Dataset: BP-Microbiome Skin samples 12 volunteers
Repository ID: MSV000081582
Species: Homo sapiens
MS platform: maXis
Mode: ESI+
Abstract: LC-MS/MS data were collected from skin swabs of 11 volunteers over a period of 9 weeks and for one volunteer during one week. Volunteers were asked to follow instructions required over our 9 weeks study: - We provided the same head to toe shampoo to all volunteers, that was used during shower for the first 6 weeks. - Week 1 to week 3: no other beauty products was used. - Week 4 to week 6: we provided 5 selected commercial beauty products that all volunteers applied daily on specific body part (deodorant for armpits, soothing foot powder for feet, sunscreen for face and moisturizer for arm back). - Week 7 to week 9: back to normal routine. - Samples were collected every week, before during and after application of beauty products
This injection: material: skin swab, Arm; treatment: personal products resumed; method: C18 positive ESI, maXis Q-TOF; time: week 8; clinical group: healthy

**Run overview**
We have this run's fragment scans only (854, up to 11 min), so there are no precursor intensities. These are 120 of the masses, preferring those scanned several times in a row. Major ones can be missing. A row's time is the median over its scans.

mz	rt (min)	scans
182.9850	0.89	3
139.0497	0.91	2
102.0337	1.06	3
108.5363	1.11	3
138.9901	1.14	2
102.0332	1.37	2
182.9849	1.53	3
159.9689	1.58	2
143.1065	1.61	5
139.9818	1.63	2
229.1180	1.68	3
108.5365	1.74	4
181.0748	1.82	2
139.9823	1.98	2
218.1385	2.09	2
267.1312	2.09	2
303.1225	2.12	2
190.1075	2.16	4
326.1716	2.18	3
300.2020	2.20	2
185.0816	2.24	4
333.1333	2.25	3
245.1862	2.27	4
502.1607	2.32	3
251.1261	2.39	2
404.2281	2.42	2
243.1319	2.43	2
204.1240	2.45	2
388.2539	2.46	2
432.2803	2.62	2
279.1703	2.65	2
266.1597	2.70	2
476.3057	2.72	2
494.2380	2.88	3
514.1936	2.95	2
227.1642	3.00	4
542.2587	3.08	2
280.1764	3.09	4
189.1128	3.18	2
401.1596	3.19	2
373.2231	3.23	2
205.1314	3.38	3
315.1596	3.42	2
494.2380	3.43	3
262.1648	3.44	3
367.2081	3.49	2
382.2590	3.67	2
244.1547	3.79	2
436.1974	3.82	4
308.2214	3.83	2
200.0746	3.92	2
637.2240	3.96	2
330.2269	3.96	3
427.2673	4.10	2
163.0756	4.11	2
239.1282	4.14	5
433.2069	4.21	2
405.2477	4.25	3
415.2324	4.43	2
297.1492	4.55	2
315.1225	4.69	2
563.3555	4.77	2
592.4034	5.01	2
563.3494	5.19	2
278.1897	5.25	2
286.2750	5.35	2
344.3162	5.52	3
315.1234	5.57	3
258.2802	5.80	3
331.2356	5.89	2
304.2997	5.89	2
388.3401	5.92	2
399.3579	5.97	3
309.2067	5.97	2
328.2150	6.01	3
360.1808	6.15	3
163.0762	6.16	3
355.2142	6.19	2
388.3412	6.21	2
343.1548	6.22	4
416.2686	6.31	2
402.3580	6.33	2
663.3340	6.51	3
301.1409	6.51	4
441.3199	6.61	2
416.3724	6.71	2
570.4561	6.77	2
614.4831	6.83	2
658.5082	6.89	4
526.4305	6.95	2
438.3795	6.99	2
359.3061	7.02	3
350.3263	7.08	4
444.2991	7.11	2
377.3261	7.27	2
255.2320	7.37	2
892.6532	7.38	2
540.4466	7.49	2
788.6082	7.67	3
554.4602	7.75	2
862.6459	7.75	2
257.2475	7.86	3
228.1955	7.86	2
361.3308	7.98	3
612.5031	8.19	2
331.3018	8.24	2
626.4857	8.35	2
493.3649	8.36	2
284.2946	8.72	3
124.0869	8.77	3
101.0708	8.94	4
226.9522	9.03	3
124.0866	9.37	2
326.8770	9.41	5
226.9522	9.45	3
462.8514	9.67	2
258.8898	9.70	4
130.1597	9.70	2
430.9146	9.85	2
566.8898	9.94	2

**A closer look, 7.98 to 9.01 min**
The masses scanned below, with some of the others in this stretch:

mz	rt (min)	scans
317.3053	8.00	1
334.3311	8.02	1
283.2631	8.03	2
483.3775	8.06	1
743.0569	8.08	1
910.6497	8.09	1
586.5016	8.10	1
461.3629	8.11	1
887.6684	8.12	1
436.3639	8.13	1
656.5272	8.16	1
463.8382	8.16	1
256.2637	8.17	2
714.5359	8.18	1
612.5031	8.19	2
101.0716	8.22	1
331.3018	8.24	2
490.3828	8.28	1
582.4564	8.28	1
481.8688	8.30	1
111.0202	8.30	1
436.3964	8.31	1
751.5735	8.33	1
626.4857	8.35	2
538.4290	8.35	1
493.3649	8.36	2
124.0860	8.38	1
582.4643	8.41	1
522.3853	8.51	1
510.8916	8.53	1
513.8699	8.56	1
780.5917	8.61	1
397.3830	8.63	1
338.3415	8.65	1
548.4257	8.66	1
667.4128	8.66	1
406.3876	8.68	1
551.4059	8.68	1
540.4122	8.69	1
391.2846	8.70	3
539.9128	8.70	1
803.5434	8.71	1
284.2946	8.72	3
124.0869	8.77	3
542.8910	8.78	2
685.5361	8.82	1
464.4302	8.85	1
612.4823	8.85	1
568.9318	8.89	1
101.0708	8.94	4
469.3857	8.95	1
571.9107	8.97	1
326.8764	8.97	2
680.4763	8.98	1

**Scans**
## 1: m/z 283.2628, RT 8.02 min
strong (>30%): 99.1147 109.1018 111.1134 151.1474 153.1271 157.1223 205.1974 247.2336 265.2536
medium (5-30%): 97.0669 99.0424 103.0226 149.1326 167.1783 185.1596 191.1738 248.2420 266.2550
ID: Composition C18H35O2+; not identified further. Some main peaks are unassigned, so the spectrum may be mixed.

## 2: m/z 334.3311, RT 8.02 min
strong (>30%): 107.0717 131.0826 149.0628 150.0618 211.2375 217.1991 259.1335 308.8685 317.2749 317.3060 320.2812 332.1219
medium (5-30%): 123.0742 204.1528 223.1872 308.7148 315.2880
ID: Ion formula probably C19H44NO3+. This scan alone may not settle the call. Some main peaks are unassigned, so the spectrum may be mixed.

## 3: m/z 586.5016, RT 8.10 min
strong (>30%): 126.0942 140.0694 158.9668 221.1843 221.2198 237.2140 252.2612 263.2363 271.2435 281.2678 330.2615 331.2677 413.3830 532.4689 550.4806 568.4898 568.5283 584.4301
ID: Ion formula probably C34H68NO6+. This scan alone may not settle the call. Some main peaks are unassigned, so the spectrum may be mixed.

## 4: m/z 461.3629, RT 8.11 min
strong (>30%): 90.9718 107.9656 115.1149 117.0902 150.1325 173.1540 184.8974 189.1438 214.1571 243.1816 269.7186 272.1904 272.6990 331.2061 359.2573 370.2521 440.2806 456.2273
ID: Ion formula probably C29H49O4+. Some main peaks are unassigned, so the spectrum may be mixed.

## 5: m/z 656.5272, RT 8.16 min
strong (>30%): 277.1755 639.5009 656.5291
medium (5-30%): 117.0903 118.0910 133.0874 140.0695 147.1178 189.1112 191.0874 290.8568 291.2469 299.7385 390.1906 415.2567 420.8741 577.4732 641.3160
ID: Ion formula probably C34H74NO10+. This scan alone may not settle the call.

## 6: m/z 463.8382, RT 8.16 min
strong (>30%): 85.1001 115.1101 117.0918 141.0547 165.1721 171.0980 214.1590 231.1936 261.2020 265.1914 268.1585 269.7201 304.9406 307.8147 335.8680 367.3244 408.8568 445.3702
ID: Low-mass fragments fit 117.0918 C6H13O2+, 85.1001 C6H13+.

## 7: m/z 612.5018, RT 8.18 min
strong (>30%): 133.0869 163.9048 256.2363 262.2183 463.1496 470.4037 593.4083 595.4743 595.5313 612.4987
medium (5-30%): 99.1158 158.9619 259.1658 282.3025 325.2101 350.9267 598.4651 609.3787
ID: Ion formula probably C32H70NO9+. This scan alone may not settle the call. Some main peaks are unassigned, so the spectrum may be mixed.

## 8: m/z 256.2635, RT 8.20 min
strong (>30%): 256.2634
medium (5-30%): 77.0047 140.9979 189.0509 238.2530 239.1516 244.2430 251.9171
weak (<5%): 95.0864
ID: Ion formula probably C16H34NO+. This scan alone may not settle the call.

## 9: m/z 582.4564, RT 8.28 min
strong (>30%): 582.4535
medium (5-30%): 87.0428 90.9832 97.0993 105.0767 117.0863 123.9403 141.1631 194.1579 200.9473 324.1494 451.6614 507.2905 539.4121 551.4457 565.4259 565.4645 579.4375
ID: Precursor loses NH3 to 565.4259. Low-mass fragments fit 141.1631 C10H21+, 87.0428 C4H7O2+.

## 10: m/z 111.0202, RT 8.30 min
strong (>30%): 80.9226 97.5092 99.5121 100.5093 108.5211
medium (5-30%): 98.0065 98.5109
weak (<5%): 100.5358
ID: Ion formula probably C2H8O3P+. This scan alone may not settle the call. Some main peaks are unassigned, so the spectrum may be mixed.

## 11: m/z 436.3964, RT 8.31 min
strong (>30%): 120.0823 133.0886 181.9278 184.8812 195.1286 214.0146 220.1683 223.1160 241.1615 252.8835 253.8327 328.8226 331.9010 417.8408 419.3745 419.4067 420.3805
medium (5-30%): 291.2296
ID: Ion formula probably C24H54NO5+. This scan alone may not settle the call. Some main peaks are unassigned, so the spectrum may be mixed.

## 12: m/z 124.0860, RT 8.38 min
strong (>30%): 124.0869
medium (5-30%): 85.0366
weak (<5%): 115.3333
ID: Composition C6H10N3+; not identified further. This scan alone may not settle the call.

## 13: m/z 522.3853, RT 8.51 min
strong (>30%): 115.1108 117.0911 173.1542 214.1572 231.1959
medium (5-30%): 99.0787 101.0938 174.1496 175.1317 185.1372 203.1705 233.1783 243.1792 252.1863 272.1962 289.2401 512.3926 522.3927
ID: Unknown.

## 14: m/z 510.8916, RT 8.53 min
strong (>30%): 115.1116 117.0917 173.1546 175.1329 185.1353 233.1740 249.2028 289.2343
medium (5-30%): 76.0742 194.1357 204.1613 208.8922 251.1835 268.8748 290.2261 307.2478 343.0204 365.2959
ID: Low-mass fragments fit 173.1546 C10H21O2+, 76.0742 C3H10NO+.

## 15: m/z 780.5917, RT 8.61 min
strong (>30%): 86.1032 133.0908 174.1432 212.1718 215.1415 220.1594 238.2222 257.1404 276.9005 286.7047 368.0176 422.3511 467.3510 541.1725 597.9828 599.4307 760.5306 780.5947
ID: Tentatively the lipid PE 40:3 (C45H84NO8P, [M+H-H2O]+).

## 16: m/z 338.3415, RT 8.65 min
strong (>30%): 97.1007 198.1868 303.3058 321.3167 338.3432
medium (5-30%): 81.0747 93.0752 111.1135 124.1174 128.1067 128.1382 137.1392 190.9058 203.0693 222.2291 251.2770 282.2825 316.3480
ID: Likely formula C22H43NO ([M+H]+, ion C22H44NO+).

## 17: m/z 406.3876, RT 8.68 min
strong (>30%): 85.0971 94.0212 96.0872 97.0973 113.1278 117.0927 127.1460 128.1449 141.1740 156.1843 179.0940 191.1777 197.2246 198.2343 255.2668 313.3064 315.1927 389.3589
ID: Composition C23H52NO4+; not identified further. This scan alone may not settle the call. Some main peaks are unassigned, so the spectrum may be mixed.

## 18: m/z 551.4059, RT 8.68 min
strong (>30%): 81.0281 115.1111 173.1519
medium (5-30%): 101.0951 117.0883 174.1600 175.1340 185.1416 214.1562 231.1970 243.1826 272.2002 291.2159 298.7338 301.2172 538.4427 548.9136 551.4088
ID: Low-mass fragments fit 174.1600 C8H20N3O+. Candidate ion formulas, none certain: C31H55N2O6+ 0.16.

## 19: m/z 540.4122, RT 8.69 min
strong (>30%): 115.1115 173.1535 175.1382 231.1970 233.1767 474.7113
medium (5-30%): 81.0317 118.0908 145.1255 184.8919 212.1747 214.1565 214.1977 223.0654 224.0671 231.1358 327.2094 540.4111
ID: Unassigned.

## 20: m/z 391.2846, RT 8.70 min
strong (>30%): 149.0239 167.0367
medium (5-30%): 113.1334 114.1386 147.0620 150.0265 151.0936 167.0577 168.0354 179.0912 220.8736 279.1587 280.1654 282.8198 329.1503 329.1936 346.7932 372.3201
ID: Likely formula C24H38O4 ([M+H]+, ion C24H39O4+).
Peak formulas, by exact mass: m/z 113.1334 C8H17+ | m/z 149.0239 C8H5O3+ | m/z 279.1587 C16H23O4+

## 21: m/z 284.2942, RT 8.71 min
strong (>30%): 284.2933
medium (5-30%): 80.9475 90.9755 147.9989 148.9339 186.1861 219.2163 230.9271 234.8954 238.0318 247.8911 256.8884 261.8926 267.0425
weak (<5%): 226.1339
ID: Ion formula probably C18H38NO+. Some main peaks are unassigned, so the spectrum may be mixed.

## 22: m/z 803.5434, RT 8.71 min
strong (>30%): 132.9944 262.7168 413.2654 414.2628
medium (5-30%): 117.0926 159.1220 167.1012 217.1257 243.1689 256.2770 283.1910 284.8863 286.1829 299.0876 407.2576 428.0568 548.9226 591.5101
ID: Appears at about the same time as scan 20, and together they fit one molecule, C24H38O4, as [M+H]+ there and [2M+Na]+ here. That would make the ion C48H76NaO8+.

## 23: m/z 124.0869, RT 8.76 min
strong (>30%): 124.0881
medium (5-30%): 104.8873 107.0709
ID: Ion formula probably C6H10N3+. This scan alone may not settle the call.

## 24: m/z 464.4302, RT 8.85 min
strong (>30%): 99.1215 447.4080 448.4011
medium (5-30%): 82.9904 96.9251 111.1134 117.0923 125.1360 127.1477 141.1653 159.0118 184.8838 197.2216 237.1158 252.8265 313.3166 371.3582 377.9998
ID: Ion formula probably C26H58NO5+. This scan alone may not settle the call. Some main peaks are unassigned, so the spectrum may be mixed.

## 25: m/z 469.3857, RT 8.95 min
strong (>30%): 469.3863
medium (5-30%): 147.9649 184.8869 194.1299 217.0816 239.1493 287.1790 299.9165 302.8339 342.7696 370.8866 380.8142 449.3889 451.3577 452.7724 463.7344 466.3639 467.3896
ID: Ion formula probably C26H54NaO5+. This ion alone may not settle the call.

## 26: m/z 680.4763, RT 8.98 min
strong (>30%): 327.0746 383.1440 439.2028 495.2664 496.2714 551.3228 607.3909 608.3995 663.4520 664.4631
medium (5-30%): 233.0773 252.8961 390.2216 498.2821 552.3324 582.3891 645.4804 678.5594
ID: Ion formula probably C42H67NO4P+. This scan alone may not settle the call.
Peak formulas, by exact mass: m/z 390.2216 C22H33NO3P+ | m/z 439.2028 C26H32O4P+ | m/z 495.2664 C30H40O4P+ | m/z 551.3228 C34H48O4P+ | m/z 607.3909 C38H56O4P+ | m/z 663.4520 C42H64O4P+

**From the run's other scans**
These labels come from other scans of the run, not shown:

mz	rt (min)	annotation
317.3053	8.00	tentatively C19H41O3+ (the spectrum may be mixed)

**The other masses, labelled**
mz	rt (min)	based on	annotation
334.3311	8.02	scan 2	tentatively C19H44NO3+ (the spectrum may be mixed)
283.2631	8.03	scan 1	probably C18H35O2+ (the spectrum may be mixed)
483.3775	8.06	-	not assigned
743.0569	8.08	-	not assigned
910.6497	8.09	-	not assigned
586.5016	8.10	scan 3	tentatively C34H68NO6+ (the spectrum may be mixed)
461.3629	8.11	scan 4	tentatively C29H49O4+ (the spectrum may be mixed)
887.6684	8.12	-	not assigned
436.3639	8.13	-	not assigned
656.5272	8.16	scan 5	tentatively C34H74NO10+
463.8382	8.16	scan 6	not assigned
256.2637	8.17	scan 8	tentatively C16H34NO+
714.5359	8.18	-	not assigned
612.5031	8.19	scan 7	tentatively C32H70NO9+ (the spectrum may be mixed)
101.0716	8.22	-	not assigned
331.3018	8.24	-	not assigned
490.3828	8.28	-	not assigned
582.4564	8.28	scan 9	not assigned
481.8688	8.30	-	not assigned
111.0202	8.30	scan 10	tentatively C2H8O3P+ (the spectrum may be mixed)
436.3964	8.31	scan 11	tentatively C24H54NO5+ (the spectrum may be mixed)
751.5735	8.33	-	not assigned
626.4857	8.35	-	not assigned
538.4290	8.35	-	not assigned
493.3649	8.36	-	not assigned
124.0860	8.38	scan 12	probably C6H10N3+
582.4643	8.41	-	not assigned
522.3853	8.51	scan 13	not assigned
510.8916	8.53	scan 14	not assigned
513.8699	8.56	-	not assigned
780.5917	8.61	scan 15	tentatively PE 40:3, C45H84NO8P [M+H-H2O]+
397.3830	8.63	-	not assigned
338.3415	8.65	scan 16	probably C22H43NO [M+H]+
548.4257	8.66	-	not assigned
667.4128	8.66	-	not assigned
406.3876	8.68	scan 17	probably C23H52NO4+ (the spectrum may be mixed)
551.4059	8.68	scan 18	not assigned
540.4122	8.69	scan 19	not assigned
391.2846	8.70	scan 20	probably C24H38O4 [M+H]+
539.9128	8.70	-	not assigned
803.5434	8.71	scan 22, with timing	probably [2M+Na]+ of the molecule that gives 391.2846 (C24H38O4)
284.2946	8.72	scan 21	tentatively C18H38NO+ (the spectrum may be mixed)
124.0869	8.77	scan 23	tentatively C6H10N3+
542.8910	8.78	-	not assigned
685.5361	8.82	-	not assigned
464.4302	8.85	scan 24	tentatively C26H58NO5+ (the spectrum may be mixed)
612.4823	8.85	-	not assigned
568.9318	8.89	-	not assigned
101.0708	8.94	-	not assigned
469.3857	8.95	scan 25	tentatively C26H54NaO5+
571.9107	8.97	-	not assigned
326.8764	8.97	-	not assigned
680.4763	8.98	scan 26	tentatively C42H67NO4P+

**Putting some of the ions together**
- At 8.70 min, 2 masses probably come from one molecule, C24H38O4: 391.2846 [M+H]+ and 803.5434 [2M+Na]+.